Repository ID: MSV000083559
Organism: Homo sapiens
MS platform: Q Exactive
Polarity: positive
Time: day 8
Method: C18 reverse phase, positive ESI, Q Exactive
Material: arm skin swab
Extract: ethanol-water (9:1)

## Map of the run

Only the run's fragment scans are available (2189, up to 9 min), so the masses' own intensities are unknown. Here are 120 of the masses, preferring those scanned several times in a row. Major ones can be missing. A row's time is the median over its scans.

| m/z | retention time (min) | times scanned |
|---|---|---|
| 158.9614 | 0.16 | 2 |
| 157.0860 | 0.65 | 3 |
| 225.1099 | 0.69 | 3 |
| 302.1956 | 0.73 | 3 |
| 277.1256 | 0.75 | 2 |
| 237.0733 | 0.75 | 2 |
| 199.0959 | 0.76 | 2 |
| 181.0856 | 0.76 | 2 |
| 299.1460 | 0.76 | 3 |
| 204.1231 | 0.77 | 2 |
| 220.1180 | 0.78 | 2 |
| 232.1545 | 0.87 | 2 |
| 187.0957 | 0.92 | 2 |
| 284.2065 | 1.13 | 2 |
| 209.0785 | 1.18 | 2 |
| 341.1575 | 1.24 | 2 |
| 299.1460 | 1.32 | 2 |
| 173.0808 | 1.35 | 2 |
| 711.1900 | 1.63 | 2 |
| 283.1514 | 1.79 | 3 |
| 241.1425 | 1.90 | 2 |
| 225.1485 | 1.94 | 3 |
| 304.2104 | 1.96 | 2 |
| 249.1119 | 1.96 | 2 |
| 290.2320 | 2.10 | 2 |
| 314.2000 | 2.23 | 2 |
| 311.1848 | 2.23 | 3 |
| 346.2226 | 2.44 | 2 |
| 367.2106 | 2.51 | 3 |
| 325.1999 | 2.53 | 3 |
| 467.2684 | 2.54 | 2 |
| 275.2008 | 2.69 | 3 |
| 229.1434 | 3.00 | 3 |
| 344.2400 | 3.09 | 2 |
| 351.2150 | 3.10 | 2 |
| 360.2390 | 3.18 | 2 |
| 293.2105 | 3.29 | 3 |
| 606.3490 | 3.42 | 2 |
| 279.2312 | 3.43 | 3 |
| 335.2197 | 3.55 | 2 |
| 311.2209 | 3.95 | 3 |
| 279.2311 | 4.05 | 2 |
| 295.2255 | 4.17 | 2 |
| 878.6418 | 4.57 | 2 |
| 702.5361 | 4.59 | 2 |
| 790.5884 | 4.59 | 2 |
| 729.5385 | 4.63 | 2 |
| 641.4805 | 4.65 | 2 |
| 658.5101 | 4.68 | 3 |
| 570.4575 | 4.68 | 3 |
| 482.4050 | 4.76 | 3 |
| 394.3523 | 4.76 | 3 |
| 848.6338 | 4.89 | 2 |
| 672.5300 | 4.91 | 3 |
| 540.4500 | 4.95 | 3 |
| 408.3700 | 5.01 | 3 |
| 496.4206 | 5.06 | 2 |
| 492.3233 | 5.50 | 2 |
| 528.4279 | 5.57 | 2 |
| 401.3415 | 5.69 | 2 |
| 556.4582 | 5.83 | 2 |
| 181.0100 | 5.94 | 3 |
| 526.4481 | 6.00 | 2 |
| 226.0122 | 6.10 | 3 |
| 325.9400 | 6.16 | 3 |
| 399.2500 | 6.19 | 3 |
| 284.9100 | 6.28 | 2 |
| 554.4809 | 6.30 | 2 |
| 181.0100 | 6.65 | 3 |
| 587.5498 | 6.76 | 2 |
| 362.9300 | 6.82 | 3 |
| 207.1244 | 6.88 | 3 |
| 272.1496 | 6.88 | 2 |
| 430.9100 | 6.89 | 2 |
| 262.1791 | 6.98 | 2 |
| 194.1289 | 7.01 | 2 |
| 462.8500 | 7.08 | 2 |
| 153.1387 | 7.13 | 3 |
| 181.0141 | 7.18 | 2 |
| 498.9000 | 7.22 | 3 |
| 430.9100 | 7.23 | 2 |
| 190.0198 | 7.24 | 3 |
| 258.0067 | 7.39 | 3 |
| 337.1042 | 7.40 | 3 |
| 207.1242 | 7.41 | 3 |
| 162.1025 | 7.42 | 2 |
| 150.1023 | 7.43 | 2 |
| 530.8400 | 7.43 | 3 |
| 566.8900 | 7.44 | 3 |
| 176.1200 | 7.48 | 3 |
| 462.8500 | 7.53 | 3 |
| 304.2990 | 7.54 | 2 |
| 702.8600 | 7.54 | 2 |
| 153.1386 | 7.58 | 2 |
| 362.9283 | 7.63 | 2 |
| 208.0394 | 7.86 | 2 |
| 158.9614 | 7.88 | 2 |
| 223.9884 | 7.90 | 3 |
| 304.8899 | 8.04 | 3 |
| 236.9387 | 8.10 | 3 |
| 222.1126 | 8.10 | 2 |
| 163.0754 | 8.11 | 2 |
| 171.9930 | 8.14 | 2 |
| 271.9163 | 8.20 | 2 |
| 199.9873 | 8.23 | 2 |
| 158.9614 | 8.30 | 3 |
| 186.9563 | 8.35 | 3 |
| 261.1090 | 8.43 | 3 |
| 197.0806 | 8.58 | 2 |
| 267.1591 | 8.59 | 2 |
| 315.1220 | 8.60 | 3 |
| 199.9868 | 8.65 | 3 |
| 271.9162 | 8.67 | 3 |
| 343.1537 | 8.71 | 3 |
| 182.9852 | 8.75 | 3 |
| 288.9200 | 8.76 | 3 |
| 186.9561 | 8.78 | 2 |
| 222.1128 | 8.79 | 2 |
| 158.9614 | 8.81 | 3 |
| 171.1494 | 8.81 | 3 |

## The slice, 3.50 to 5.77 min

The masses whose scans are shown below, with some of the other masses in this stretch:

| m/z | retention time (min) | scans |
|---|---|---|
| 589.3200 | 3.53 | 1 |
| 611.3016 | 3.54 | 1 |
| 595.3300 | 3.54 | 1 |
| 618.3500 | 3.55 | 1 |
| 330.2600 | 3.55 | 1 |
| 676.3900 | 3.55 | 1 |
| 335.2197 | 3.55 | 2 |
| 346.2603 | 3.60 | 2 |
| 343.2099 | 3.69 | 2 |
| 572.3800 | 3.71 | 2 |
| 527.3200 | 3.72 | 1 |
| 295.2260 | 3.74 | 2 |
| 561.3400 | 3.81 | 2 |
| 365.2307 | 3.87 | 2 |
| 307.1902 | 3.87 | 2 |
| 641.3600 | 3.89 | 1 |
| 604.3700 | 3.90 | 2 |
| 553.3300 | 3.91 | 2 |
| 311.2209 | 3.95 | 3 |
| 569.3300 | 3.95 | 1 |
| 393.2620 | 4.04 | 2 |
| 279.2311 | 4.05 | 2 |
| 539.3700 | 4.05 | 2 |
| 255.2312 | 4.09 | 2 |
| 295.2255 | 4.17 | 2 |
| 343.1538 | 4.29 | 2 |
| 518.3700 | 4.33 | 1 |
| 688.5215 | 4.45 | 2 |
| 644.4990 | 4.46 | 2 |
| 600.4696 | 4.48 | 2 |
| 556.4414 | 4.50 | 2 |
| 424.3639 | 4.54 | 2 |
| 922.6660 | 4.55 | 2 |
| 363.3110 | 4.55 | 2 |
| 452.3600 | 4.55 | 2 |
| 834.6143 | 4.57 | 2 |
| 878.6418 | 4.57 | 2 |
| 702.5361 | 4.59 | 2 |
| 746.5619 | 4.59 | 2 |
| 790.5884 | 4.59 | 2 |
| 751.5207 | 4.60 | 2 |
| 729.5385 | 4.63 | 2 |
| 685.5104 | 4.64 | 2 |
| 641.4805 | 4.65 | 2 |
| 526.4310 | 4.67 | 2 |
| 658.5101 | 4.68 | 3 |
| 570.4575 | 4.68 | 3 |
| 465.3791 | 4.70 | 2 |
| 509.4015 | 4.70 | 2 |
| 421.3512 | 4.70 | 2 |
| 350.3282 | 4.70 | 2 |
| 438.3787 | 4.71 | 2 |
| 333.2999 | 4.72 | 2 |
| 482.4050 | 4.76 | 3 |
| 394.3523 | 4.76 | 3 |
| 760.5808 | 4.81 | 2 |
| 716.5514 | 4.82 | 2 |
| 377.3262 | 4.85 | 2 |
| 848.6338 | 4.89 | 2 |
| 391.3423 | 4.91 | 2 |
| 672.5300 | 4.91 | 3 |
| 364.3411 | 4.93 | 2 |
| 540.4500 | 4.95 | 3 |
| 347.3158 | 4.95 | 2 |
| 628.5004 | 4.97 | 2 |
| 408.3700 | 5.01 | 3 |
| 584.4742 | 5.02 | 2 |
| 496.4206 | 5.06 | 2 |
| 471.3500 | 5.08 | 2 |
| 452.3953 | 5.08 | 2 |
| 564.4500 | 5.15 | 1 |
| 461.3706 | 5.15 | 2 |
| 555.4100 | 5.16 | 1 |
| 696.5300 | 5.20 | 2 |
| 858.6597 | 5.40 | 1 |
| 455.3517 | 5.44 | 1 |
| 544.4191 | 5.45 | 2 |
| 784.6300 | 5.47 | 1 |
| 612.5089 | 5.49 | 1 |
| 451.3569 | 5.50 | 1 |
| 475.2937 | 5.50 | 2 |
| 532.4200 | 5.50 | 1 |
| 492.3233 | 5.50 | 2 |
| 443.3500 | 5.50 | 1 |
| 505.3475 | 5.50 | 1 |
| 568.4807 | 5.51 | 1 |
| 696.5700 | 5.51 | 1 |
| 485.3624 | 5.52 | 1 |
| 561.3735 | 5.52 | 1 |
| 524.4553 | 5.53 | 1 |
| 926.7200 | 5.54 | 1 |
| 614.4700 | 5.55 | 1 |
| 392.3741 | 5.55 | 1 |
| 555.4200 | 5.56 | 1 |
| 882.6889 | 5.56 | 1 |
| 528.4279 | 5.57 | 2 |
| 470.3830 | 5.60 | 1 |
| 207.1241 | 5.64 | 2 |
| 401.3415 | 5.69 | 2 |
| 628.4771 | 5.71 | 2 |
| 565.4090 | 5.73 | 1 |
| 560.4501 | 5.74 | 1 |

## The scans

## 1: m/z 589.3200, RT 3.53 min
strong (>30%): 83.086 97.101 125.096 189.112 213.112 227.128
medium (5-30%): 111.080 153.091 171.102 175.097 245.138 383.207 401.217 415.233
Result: Best ion formula, uncertain: C29H49O12+.
Peak assignments: m/z 83.086 C6H11+ | m/z 97.101 C7H13+ | m/z 111.080 C7H11O+ | m/z 153.091 C9H13O2+ | m/z 171.102 C9H15O3+ | m/z 175.097 C8H15O4+ | m/z 189.112 C9H17O4+ | m/z 213.112 C11H17O4+ | m/z 227.128 C12H19O4+ | m/z 245.138 C12H21O5+ | m/z 383.207 C20H31O7+ | m/z 401.217 C20H33O8+ | m/z 415.233 C21H35O8+

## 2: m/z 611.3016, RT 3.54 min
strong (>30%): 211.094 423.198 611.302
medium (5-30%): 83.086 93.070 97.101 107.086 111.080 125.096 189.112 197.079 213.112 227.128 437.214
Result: Best ion formula, uncertain: C29H48NaO12+.
Peak assignments: m/z 83.086 C6H11+ | m/z 93.070 C7H9+ | m/z 97.101 C7H13+ | m/z 107.086 C8H11+ | m/z 111.080 C7H11O+ | m/z 189.112 C9H17O4+ | m/z 197.079 C8H14NaO4+ | m/z 211.094 C9H16NaO4+ | m/z 213.112 C11H17O4+ | m/z 227.128 C12H19O4+ | m/z 423.198 C20H32NaO8+ | m/z 437.214 C21H34NaO8+ | m/z 611.302 C29H48NaO12+ precursor

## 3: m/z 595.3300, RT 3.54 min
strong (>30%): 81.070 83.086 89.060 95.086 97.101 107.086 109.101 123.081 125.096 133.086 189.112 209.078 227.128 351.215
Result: Low-mass fragments fit 109.101 C8H13+, 107.086 C8H11+, 97.101 C7H13+, 95.086 C7H11+, 89.060 C4H9O2+, 83.086 C6H11+, 81.070 C6H9+. Possible markers: 89.060 (polyethylene glycol unit). No confident formula. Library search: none.

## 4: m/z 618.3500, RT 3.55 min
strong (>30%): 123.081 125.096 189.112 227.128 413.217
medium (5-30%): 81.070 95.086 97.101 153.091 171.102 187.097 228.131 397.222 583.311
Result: Best ion formula, uncertain: C30H52NO12+. Another ion of the same compound would help confirm this. Confidence 0.69.
Peak assignments: m/z 81.070 C6H9+ | m/z 95.086 C7H11+ | m/z 97.101 C7H13+ | m/z 153.091 C9H13O2+ | m/z 171.102 C9H15O3+ | m/z 187.097 C9H15O4+ | m/z 189.112 C9H17O4+ | m/z 227.128 C12H19O4+ | m/z 397.222 C21H33O7+ | m/z 413.217 C21H33O8+ | m/z 583.311 C30H47O11+ (H2O + NH3 lost)

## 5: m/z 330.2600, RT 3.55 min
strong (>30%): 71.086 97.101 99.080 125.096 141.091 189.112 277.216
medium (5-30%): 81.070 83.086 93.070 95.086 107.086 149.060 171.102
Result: Low-mass fragments fit 107.086 C8H11+, 97.101 C7H13+, 95.086 C7H11+, 93.070 C7H9+, 83.086 C6H11+, 81.070 C6H9+, 71.086 C5H11+. No confident formula. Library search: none.

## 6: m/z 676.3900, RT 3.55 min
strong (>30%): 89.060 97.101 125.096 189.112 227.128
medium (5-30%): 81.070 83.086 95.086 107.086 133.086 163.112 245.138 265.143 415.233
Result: Low-mass fragments fit 107.086 C8H11+, 97.101 C7H13+, 95.086 C7H11+, 89.060 C4H9O2+, 83.086 C6H11+, 81.070 C6H9+. Possible markers: 89.060 (polyethylene glycol unit). Tentative formulas, best first: C33H58NO13+, score 0.20. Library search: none.

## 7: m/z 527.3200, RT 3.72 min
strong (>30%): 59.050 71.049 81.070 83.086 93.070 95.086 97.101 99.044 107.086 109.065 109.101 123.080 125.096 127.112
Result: Best ion formula, uncertain: C28H47O9+. Confidence 0.81.
Peak assignments: m/z 59.050 C3H7O+ | m/z 71.049 C4H7O+ | m/z 81.070 C6H9+ | m/z 83.086 C6H11+ | m/z 93.070 C7H9+ | m/z 95.086 C7H11+ | m/z 97.101 C7H13+ | m/z 99.044 C5H7O2+ | m/z 107.086 C8H11+ | m/z 109.065 C7H9O+ | m/z 109.101 C8H13+ | m/z 127.112 C8H15O+

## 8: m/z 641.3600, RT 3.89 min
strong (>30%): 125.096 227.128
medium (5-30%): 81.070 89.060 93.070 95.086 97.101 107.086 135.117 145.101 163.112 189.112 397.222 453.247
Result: Low-mass fragments fit 145.101 C11H13+, 135.117 C10H15+, 107.086 C8H11+, 97.101 C7H13+, 95.086 C7H11+, 93.070 C7H9+, 89.060 C4H9O2+, 81.070 C6H9+. Possible markers: 89.060 (polyethylene glycol unit). No confident formula. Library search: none.

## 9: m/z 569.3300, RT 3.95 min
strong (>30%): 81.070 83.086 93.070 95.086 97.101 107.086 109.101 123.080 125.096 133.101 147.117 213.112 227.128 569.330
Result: Best ion formula, uncertain: C28H50NaO10+. This spectrum alone may not be enough to confirm it. Confidence 0.54.
Peak assignments: m/z 81.070 C6H9+ | m/z 83.086 C6H11+ | m/z 93.070 C7H9+ | m/z 95.086 C7H11+ | m/z 97.101 C7H13+ | m/z 107.086 C8H11+ | m/z 109.101 C8H13+ | m/z 133.101 C10H13+ | m/z 147.117 C11H15+ | m/z 213.112 C11H17O4+ | m/z 227.128 C12H19O4+ | m/z 569.330 C28H50NaO10+ precursor

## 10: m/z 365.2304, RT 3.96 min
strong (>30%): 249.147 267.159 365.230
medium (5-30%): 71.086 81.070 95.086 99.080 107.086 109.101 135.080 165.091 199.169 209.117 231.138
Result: Best ion formula, uncertain: C21H33O5+. A better scan would help confirm this. Confidence 0.79.
Peak assignments: m/z 71.086 C5H11+ | m/z 81.070 C6H9+ | m/z 95.086 C7H11+ | m/z 99.080 C6H11O+ | m/z 107.086 C8H11+ | m/z 109.101 C8H13+ | m/z 135.080 C9H11O+ | m/z 165.091 C10H13O2+ | m/z 199.169 C12H23O2+ | m/z 209.117 C12H17O3+ | m/z 231.138 C15H19O2+ | m/z 267.159 C15H23O4+ (C6H10O lost) | m/z 365.230 C21H33O5+ precursor

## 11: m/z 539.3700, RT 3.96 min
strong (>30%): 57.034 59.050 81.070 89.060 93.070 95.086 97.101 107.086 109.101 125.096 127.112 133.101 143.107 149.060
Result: Low-mass fragments fit 133.101 C10H13+, 109.101 C8H13+, 107.086 C8H11+, 97.101 C7H13+, 95.086 C7H11+, 93.070 C7H9+, 89.060 C4H9O2+, 81.070 C6H9+, 59.050 C3H7O+, 57.034 C3H5O+. Possible markers: 89.060 (polyethylene glycol unit). Tentative formulas, best first: C27H56O8P+, score 0.20; C29H51N2O7+, score 0.15. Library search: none.

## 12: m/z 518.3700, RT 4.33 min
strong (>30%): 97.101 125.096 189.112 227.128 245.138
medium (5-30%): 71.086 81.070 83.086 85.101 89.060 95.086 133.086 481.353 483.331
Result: Best ion formula, uncertain: C27H52NO8+.
Peak assignments: m/z 71.086 C5H11+ | m/z 81.070 C6H9+ | m/z 83.086 C6H11+ | m/z 85.101 C6H13+ | m/z 95.086 C7H11+ | m/z 97.101 C7H13+ | m/z 189.112 C9H17O4+ | m/z 227.128 C12H19O4+ | m/z 245.138 C12H21O5+ | m/z 483.331 C27H47O7+ (H2O + NH3 lost)

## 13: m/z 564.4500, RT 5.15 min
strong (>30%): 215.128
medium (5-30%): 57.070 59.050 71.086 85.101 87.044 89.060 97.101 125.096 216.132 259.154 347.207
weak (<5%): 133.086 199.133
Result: Likely formula C30H58O8 ([M+NH4]+, ion C30H62NO8+). Confidence 0.77.
Peak assignments: m/z 57.070 C4H9+ | m/z 59.050 C3H7O+ | m/z 71.086 C5H11+ | m/z 85.101 C6H13+ | m/z 87.044 C4H7O2+ | m/z 97.101 C7H13+ | m/z 215.128 C11H19O4+ | m/z 259.154 C13H23O5+

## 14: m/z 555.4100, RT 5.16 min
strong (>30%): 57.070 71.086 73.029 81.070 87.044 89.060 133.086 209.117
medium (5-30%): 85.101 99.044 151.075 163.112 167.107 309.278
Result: Best ion formula, uncertain: C28H59O10+. Confidence 0.65.
Peak assignments: m/z 57.070 C4H9+ | m/z 71.086 C5H11+ | m/z 73.029 C3H5O2+ | m/z 81.070 C6H9+ | m/z 85.101 C6H13+ | m/z 87.044 C4H7O2+ | m/z 89.060 C4H9O2+ | m/z 99.044 C5H7O2+ | m/z 133.086 C6H13O3+ | m/z 151.075 C9H11O2+ | m/z 163.112 C11H15O+ | m/z 167.107 C10H15O2+ | m/z 209.117 C12H17O3+
Candidates for C28H58O10 [M+H]+, with the chance of each: CCCCCCCCCCOCCOCCOCCOCCOCCOCCOCCOCCOCCO: 0.48 | other: 0.52

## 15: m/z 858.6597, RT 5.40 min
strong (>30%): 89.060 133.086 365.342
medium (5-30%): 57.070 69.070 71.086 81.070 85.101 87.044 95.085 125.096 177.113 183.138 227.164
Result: Low-mass fragments fit 95.085 C7H11+, 89.060 C4H9O2+, 87.044 C4H7O2+, 85.101 C6H13+, 81.070 C6H9+, 71.086 C5H11+, 69.070 C5H9+, 57.070 C4H9+. Possible markers: 89.060 (polyethylene glycol unit). No confident formula. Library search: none.

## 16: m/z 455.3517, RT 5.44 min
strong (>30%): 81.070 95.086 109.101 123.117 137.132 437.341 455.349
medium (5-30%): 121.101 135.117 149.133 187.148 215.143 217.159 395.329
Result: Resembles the [M+H-H2O]+ spectrum of Platanic acid (CC(=O)C1CCC2(C(=O)O)CCC3(C)C(CCC4C5(C)CCC(O)C(C)(C)C5CCC43C)C12, m/z 441.3363); the precursor differs by +CH2. That gives C30H47O3+. Reads as one more CH2 (methylated form or homolog). Treat the relationship as a lead only.
Peak assignments: m/z 81.070 C6H9+ | m/z 95.086 C7H11+ | m/z 109.101 C8H13+ | m/z 123.117 C9H15+ | m/z 135.117 C10H15+ | m/z 137.132 C10H17+ | m/z 149.133 C11H17+ | m/z 187.148 C14H19+ | m/z 215.143 C15H19O+ | m/z 217.159 C15H21O+ | m/z 395.329 C28H43O+ (C2H4O2 lost) | m/z 437.341 C30H45O2+ (H2O lost) | m/z 455.349 C30H47O3+ precursor

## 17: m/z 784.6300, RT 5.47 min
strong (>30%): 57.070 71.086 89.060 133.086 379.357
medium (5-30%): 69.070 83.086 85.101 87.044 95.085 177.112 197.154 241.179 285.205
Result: Low-mass fragments fit 95.085 C7H11+, 89.060 C4H9O2+, 87.044 C4H7O2+, 85.101 C6H13+, 83.086 C6H11+, 71.086 C5H11+, 69.070 C5H9+, 57.070 C4H9+. Possible markers: 89.060 (polyethylene glycol unit). No confident formula. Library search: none.

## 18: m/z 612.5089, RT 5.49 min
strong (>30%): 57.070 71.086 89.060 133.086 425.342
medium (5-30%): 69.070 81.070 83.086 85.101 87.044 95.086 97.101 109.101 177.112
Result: Likely formula C32H66O9 ([M+NH4]+, ion C32H70NO9+). Confidence 0.83.
Peak assignments: m/z 57.070 C4H9+ | m/z 69.070 C5H9+ | m/z 71.086 C5H11+ | m/z 81.070 C6H9+ | m/z 83.086 C6H11+ | m/z 85.101 C6H13+ | m/z 87.044 C4H7O2+ | m/z 95.086 C7H11+ | m/z 97.101 C7H13+ | m/z 109.101 C8H13+
Candidates for C32H66O9 [M+NH4]+, with the chance of each: CCCCCCCCCCCCCCCCOCCOCCOCCOCCOCCOCCOCCOCCO: 0.47 | other: 0.53

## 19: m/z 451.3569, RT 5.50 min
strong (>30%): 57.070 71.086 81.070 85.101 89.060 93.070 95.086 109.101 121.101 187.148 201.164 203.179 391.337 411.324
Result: Losses from the precursor: C2H4O2 to 391.337. Low-mass fragments fit 109.101 C8H13+, 95.086 C7H11+, 93.070 C7H9+, 89.060 C4H9O2+, 85.101 C6H13+, 81.070 C6H9+, 71.086 C5H11+, 57.070 C4H9+. Possible markers: 89.060 (polyethylene glycol unit). No confident formula. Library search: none. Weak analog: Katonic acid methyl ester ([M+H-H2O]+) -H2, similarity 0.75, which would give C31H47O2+.

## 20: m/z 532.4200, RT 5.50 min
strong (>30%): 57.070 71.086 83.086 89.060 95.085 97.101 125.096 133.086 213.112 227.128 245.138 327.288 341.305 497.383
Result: Best ion formula, uncertain: C29H58NO7+. Another ion of the same compound would help confirm this. Confidence 0.82.
Peak assignments: m/z 57.070 C4H9+ | m/z 71.086 C5H11+ | m/z 83.086 C6H11+ | m/z 95.085 C7H11+ | m/z 97.101 C7H13+ | m/z 213.112 C11H17O4+ | m/z 227.128 C12H19O4+ | m/z 245.138 C12H21O5+ | m/z 327.288 C20H39O3+ | m/z 341.305 C21H41O3+ | m/z 497.383 C29H53O6+ (H2O + NH3 lost)

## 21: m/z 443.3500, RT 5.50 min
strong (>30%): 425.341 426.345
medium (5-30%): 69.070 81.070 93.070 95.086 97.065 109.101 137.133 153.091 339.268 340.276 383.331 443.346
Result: Likely formula C29H46O3 ([M+H]+, ion C29H47O3+). Confidence 0.83.
Peak assignments: m/z 69.070 C5H9+ | m/z 81.070 C6H9+ | m/z 93.070 C7H9+ | m/z 95.086 C7H11+ | m/z 97.065 C6H9O+ | m/z 109.101 C8H13+ | m/z 137.133 C10H17+ | m/z 153.091 C9H13O2+ | m/z 339.268 C24H35O+ | m/z 340.276 C24H36O+• | m/z 383.331 C27H43O+ (C2H4O2 lost) | m/z 425.341 C29H45O2+ (H2O lost)
Candidates for C29H46O3 [M+H]+, with the chance of each: 7-Oxocholesteryl acetate, CC(=O)OC1CCC2(C)C(=CC(=O)C3C2CCC2(C)C(C(C)CCCC(C)C)CCC32)C1: 0.24 | CC(=O)C1(O)CCC2(C)C(=CC(=O)C3C2CCC2(C)C(C(C)CCCC(C)C)CCC32)C1: 0.04 | other: 0.72

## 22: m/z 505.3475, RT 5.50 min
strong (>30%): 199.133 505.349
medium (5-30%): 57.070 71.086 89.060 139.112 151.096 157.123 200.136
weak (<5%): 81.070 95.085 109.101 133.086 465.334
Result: Best ion formula, uncertain: C28H50NaO6+. Another ion of the same compound would help confirm this. Confidence 0.59.
Peak assignments: m/z 57.070 C4H9+ | m/z 71.086 C5H11+ | m/z 81.070 C6H9+ | m/z 95.085 C7H11+ | m/z 109.101 C8H13+ | m/z 139.112 C9H15O+ | m/z 151.096 C6H15O4+ | m/z 157.123 C9H17O2+ | m/z 199.133 C11H19O3+ | m/z 505.349 C28H50NaO6+ precursor

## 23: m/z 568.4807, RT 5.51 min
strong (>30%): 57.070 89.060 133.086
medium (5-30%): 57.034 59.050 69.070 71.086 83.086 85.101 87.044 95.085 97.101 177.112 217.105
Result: [M+NH4]+ of C30H62O8; a weak lead is CCCCCCCCCCCCCCCCOCCOCCOCCOCCOCCOCCOCCO or something close to it. Confidence 0.62.
Peak assignments: m/z 57.034 C3H5O+ | m/z 57.070 C4H9+ | m/z 59.050 C3H7O+ | m/z 69.070 C5H9+ | m/z 71.086 C5H11+ | m/z 83.086 C6H11+ | m/z 85.101 C6H13+ | m/z 87.044 C4H7O2+ | m/z 95.085 C7H11+ | m/z 97.101 C7H13+

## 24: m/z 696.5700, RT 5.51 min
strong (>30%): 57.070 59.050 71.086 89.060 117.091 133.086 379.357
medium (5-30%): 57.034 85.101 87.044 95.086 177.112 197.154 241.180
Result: Best ion formula, uncertain: C39H79NNaO7+. Another ion of the same compound would help confirm this. Confidence 0.65.
Peak assignments: m/z 57.034 C3H5O+ | m/z 57.070 C4H9+ | m/z 59.050 C3H7O+ | m/z 71.086 C5H11+ | m/z 85.101 C6H13+ | m/z 87.044 C4H7O2+ | m/z 95.086 C7H11+ | m/z 117.091 C6H13O2+ | m/z 197.154 C12H21O2+ | m/z 241.180 C14H25O3+

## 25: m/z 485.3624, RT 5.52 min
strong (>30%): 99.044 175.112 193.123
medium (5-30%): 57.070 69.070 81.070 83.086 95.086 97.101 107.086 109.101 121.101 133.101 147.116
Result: Best ion formula, uncertain: C31H49O4+. A better scan would help confirm this. Confidence 0.76.
Peak assignments: m/z 57.070 C4H9+ | m/z 69.070 C5H9+ | m/z 81.070 C6H9+ | m/z 83.086 C6H11+ | m/z 95.086 C7H11+ | m/z 97.101 C7H13+ | m/z 99.044 C5H7O2+ | m/z 107.086 C8H11+ | m/z 109.101 C8H13+ | m/z 133.101 C10H13+ | m/z 147.116 C11H15+ | m/z 175.112 C12H15O+ | m/z 193.123 C12H17O2+

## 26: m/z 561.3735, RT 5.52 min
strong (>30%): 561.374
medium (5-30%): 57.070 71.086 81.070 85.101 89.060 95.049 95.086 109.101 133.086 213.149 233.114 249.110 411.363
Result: Best ion formula, uncertain: C31H54NaO7+. Another ion of the same compound would help confirm this. Confidence 0.61.
Peak assignments: m/z 57.070 C4H9+ | m/z 71.086 C5H11+ | m/z 81.070 C6H9+ | m/z 85.101 C6H13+ | m/z 95.049 C6H7O+ | m/z 95.086 C7H11+ | m/z 109.101 C8H13+ | m/z 213.149 C12H21O3+ | m/z 233.114 C12H18NaO3+ | m/z 249.110 C12H18NaO4+ | m/z 561.374 C31H54NaO7+ precursor

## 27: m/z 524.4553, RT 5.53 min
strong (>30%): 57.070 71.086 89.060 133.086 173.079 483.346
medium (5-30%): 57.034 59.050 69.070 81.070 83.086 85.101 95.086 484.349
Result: Best ion formula, uncertain: C28H62NO7+. A better scan would help confirm this. Confidence 0.72.
Peak assignments: m/z 57.034 C3H5O+ | m/z 57.070 C4H9+ | m/z 59.050 C3H7O+ | m/z 69.070 C5H9+ | m/z 71.086 C5H11+ | m/z 81.070 C6H9+ | m/z 83.086 C6H11+ | m/z 85.101 C6H13+ | m/z 95.086 C7H11+

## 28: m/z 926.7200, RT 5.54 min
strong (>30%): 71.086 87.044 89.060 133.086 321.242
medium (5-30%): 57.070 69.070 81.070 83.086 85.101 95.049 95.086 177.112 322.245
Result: Low-mass fragments fit 95.086 C7H11+, 89.060 C4H9O2+, 87.044 C4H7O2+, 85.101 C6H13+, 83.086 C6H11+, 81.070 C6H9+, 71.086 C5H11+, 69.070 C5H9+, 57.070 C4H9+. Possible markers: 89.060 (polyethylene glycol unit). No confident formula. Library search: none.

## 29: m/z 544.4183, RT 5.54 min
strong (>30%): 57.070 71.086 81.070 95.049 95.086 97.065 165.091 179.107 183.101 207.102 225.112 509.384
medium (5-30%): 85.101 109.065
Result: Likely formula C30H54O7 ([M+NH4]+, ion C30H58NO7+). A better scan would help confirm this. Confidence 0.89.
Peak assignments: m/z 57.070 C4H9+ | m/z 71.086 C5H11+ | m/z 81.070 C6H9+ | m/z 85.101 C6H13+ | m/z 95.049 C6H7O+ | m/z 95.086 C7H11+ | m/z 97.065 C6H9O+ | m/z 109.065 C7H9O+ | m/z 165.091 C10H13O2+ | m/z 179.107 C11H15O2+ | m/z 183.101 C10H15O3+ | m/z 207.102 C12H15O3+ | m/z 225.112 C12H17O4+ | m/z 509.384 C30H53O6+ (H2O + NH3 lost)

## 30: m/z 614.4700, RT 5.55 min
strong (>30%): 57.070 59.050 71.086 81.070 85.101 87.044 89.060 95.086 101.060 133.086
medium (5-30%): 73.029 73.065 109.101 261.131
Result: Low-mass fragments fit 109.101 C8H13+, 95.086 C7H11+, 89.060 C4H9O2+, 87.044 C4H7O2+, 85.101 C6H13+, 81.070 C6H9+, 73.065 C4H9O+, 73.029 C3H5O2+, 71.086 C5H11+, 59.050 C3H7O+, 57.070 C4H9+. Possible markers: 89.060 (polyethylene glycol unit). No confident formula. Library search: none.

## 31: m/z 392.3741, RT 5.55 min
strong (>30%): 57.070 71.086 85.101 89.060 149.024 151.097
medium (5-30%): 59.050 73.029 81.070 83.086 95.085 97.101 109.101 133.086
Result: [M+NH4]+ of C22H46O4; a weak lead is 2-[2-(2-hexadecoxyethoxy)ethoxy]ethanol, CCCCCCCCCCCCCCCCOCCOCCOCCO or something close to it. Confidence 0.50.
Peak assignments: m/z 57.070 C4H9+ | m/z 59.050 C3H7O+ | m/z 71.086 C5H11+ | m/z 73.029 C3H5O2+ | m/z 81.070 C6H9+ | m/z 83.086 C6H11+ | m/z 85.101 C6H13+ | m/z 95.085 C7H11+ | m/z 97.101 C7H13+ | m/z 109.101 C8H13+ | m/z 151.097 C6H15O4+

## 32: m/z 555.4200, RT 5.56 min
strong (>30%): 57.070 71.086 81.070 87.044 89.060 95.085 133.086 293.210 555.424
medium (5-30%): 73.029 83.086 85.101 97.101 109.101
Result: Low-mass fragments fit 109.101 C8H13+, 97.101 C7H13+, 95.085 C7H11+, 89.060 C4H9O2+, 87.044 C4H7O2+, 85.101 C6H13+, 83.086 C6H11+, 81.070 C6H9+, 73.029 C3H5O2+, 71.086 C5H11+, 57.070 C4H9+. Possible markers: 89.060 (polyethylene glycol unit). No confident formula. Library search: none.

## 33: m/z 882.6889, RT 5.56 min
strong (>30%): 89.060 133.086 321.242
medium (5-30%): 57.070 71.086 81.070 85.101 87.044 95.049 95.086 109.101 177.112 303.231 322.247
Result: Low-mass fragments fit 109.101 C8H13+, 95.086 C7H11+, 89.060 C4H9O2+, 87.044 C4H7O2+, 85.101 C6H13+, 81.070 C6H9+, 71.086 C5H11+, 57.070 C4H9+. Possible markers: 89.060 (polyethylene glycol unit). No confident formula. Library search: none.

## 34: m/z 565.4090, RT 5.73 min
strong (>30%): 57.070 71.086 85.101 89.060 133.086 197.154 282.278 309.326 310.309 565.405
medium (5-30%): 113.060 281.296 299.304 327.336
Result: Low-mass fragments fit 89.060 C4H9O2+, 85.101 C6H13+, 71.086 C5H11+, 57.070 C4H9+. Possible markers: 89.060 (polyethylene glycol unit). No confident formula. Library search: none.

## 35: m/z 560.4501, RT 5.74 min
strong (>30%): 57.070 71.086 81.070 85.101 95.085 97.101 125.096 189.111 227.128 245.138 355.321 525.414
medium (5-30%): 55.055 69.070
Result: Best ion formula, uncertain: C31H62NO7+. Another ion of the same compound would help confirm this. Confidence 0.57.
Peak assignments: m/z 55.055 C4H7+ | m/z 57.070 C4H9+ | m/z 69.070 C5H9+ | m/z 71.086 C5H11+ | m/z 81.070 C6H9+ | m/z 85.101 C6H13+ | m/z 95.085 C7H11+ | m/z 97.101 C7H13+ | m/z 189.111 C9H17O4+ | m/z 227.128 C12H19O4+ | m/z 245.138 C12H21O5+ | m/z 355.321 C22H43O3+ | m/z 525.414 C31H57O6+ (H2O + NH3 lost)

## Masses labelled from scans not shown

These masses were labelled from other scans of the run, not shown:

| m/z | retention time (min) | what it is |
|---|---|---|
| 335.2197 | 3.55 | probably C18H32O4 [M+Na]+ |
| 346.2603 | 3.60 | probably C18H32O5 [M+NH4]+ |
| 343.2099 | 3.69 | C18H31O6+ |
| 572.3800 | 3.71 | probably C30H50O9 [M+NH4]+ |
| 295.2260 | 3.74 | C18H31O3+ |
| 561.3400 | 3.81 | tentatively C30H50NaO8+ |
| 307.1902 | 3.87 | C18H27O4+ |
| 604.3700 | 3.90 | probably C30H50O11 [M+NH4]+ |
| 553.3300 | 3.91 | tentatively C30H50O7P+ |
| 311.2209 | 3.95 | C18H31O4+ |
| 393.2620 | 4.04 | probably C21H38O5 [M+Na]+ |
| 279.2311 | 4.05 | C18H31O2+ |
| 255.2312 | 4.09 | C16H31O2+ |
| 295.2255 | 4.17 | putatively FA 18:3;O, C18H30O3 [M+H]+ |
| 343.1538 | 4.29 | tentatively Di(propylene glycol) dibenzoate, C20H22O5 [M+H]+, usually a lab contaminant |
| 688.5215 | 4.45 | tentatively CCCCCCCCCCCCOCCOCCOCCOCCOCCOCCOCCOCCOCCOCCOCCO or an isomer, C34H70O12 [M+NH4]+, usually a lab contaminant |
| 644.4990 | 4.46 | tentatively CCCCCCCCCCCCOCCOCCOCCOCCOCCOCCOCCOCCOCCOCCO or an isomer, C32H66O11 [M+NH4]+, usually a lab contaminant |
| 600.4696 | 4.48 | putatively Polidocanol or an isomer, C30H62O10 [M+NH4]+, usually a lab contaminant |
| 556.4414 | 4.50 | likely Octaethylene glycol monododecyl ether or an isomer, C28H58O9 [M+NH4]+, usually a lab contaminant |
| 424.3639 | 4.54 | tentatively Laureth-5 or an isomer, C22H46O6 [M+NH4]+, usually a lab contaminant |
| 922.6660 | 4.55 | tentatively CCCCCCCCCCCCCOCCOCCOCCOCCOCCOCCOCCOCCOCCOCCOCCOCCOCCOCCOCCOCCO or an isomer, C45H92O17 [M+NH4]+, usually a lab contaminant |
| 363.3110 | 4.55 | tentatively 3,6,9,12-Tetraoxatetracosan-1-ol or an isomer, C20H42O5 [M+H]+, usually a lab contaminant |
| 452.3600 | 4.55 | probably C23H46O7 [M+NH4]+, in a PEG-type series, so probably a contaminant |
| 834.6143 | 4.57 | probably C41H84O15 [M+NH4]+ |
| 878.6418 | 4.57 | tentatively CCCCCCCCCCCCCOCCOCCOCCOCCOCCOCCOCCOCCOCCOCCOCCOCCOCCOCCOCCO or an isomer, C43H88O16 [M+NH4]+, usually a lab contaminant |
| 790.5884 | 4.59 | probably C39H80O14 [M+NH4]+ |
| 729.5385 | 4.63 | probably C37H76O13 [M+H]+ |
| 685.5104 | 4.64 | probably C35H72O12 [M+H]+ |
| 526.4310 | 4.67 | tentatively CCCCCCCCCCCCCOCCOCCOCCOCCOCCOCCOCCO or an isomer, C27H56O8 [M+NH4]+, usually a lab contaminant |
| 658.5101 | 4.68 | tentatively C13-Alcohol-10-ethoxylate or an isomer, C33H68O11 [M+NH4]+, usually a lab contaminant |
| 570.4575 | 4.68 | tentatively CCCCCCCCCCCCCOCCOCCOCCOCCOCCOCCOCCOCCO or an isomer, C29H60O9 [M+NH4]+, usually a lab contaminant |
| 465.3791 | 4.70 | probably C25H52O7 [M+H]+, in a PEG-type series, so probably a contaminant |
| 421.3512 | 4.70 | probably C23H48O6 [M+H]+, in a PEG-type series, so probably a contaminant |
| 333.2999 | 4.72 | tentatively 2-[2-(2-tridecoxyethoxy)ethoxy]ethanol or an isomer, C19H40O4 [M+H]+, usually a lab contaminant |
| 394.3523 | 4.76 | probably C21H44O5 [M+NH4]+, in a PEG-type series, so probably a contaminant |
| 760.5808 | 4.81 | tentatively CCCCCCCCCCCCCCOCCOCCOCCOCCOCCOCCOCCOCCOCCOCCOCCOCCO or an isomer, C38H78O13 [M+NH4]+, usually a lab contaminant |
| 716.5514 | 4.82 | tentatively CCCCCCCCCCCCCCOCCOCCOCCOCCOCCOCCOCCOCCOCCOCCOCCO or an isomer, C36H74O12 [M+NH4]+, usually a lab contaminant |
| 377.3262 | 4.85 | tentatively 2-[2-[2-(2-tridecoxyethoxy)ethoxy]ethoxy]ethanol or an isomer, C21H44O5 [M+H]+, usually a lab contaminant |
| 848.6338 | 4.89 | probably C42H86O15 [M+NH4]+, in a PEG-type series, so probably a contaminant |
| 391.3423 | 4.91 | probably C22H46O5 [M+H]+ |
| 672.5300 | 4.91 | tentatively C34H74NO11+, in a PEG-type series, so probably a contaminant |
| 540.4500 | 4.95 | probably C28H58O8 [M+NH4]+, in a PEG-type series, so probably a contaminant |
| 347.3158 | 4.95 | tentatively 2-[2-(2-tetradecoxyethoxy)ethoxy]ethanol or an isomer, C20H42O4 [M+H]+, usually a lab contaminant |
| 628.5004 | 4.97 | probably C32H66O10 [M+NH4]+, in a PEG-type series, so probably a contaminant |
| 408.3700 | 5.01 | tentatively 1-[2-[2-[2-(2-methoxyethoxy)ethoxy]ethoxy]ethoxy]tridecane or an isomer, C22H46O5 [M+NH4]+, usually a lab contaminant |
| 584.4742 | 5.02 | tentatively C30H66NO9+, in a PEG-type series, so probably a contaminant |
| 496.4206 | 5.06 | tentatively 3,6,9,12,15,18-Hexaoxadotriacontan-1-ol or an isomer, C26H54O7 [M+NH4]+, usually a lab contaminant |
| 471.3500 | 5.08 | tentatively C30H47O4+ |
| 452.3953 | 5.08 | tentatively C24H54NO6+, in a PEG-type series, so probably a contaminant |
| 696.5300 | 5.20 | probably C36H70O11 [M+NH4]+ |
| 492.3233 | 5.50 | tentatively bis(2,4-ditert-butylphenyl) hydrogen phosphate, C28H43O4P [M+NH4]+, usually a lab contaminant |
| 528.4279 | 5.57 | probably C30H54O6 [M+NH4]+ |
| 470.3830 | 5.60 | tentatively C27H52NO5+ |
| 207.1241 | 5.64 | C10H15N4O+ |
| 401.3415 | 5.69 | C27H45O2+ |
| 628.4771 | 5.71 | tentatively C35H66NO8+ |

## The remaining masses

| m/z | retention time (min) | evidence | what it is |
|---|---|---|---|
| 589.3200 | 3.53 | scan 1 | tentatively C29H49O12+ |
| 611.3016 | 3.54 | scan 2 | tentatively C29H48NaO12+ |
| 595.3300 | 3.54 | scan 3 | unknown |
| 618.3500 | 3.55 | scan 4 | tentatively C30H52NO12+ |
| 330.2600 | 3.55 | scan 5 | unknown |
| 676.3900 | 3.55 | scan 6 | unknown |
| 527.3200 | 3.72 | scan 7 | tentatively C28H47O9+ |
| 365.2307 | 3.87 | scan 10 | tentatively C21H33O5+ |
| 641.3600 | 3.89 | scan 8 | unknown |
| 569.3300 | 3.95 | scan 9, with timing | tentatively C28H50NaO10+, though it may just be [M+H-H2O]+ of the molecule that gives 604.3700 (C30H50O11) |
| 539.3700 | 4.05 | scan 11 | unknown |
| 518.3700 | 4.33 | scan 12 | tentatively C27H52NO8+ |
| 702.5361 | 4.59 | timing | probably [M+NH4]+ of the molecule that gives 685.5104 (C35H72O12) |
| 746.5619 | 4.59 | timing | probably [M+NH4]+ of the molecule that gives 729.5385 (C37H76O13) |
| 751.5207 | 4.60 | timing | probably [M+Na]+ of the molecule that gives 729.5385 (C37H76O13) |
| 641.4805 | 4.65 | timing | probably [M+H]+ of the molecule that gives 658.5101 (tentatively C13-Alcohol-10-ethoxylate or an isomer), usually a lab contaminant |
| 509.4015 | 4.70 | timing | probably [M+H]+ of the molecule that gives 526.4310 (tentatively CCCCCCCCCCCCCOCCOCCOCCOCCOCCOCCOCCO or an isomer), usually a lab contaminant |
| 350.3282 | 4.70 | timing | probably [M+NH4]+ of the molecule that gives 333.2999 (tentatively 2-[2-(2-tridecoxyethoxy)ethoxy]ethanol or an isomer), usually a lab contaminant |
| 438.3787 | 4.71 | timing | probably [M+NH4]+ of the molecule that gives 421.3512 (C23H48O6), in a PEG-type series, so probably a contaminant |
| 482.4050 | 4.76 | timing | probably [M+NH4]+ of the molecule that gives 465.3791 (C25H52O7), in a PEG-type series, so probably a contaminant |
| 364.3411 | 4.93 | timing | probably [M+NH4]+ of the molecule that gives 347.3158 (tentatively 2-[2-(2-tetradecoxyethoxy)ethoxy]ethanol or an isomer), usually a lab contaminant |
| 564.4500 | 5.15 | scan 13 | probably C30H58O8 [M+NH4]+ |
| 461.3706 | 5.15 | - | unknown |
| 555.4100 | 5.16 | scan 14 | tentatively C28H59O10+ |
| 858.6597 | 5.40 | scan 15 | unknown |
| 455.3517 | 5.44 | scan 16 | C30H47O3+ |
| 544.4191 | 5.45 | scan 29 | probably C30H54O7 [M+NH4]+ |
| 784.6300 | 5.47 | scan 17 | unknown |
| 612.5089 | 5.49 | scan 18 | probably C32H66O9 [M+NH4]+ |
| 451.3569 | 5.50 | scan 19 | unknown |
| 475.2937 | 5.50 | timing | probably [M+H]+ of the molecule that gives 492.3233 (C28H43O4P), usually a lab contaminant |
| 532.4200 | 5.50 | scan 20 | tentatively C29H58NO7+ |
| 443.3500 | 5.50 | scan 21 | probably C29H46O3 [M+H]+ |
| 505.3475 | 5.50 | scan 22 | tentatively C28H50NaO6+ |
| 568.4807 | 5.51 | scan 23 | tentatively CCCCCCCCCCCCCCCCOCCOCCOCCOCCOCCOCCOCCO or an isomer, C30H62O8 [M+NH4]+, usually a lab contaminant |
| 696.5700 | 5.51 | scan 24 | tentatively C39H79NNaO7+ |
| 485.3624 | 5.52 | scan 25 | tentatively C31H49O4+ |
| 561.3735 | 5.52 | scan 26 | tentatively C31H54NaO7+ |
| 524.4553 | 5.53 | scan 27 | tentatively C28H62NO7+ |
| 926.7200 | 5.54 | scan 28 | unknown |
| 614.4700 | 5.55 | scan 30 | unknown |
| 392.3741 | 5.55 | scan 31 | tentatively 2-[2-(2-hexadecoxyethoxy)ethoxy]ethanol or an isomer, C22H46O4 [M+NH4]+, usually a lab contaminant |
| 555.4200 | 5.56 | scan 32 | unknown |
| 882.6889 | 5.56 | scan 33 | unknown |
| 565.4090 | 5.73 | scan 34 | unknown |
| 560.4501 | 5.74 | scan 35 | tentatively C31H62NO7+ |

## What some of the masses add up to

- At 4.63 min, 3 masses probably come from one molecule, C37H76O13: 729.5385 [M+H]+, 751.5207 [M+Na]+ and 746.5619 [M+NH4]+.
- At 4.64 min, 2 masses probably come from one molecule, C35H72O12: 685.5104 [M+H]+ and 702.5361 [M+NH4]+.
- At 4.67 min, 2 masses probably come from one molecule, tentatively CCCCCCCCCCCCCOCCOCCOCCOCCOCCOCCOCCO or an isomer (C27H56O8), usually a lab contaminant: 526.4310 [M+NH4]+ and 509.4015 [M+H]+.
- At 4.68 min, 2 masses probably come from one molecule, tentatively C13-Alcohol-10-ethoxylate or an isomer (C33H68O11), usually a lab contaminant: 658.5101 [M+NH4]+ and 641.4805 [M+H]+.
- At 4.70 min, 2 masses probably come from one molecule, C25H52O7, in a PEG-type series, so probably a contaminant: 465.3791 [M+H]+ and 482.4050 [M+NH4]+.
- At 4.70 min, 2 masses probably come from one molecule, C23H48O6, in a PEG-type series, so probably a contaminant: 421.3512 [M+H]+ and 438.3787 [M+NH4]+.
- At 4.72 min, 2 masses probably come from one molecule, tentatively 2-[2-(2-tridecoxyethoxy)ethoxy]ethanol or an isomer (C19H40O4), usually a lab contaminant: 333.2999 [M+H]+ and 350.3282 [M+NH4]+.
- At 4.95 min, 2 masses probably come from one molecule, tentatively 2-[2-(2-tetradecoxyethoxy)ethoxy]ethanol or an isomer (C20H42O4), usually a lab contaminant: 347.3158 [M+H]+ and 364.3411 [M+NH4]+.
- At 5.50 min, 2 masses probably come from one molecule, tentatively bis(2,4-ditert-butylphenyl) hydrogen phosphate (C28H43O4P), usually a lab contaminant: 492.3233 [M+NH4]+ and 475.2937 [M+H]+.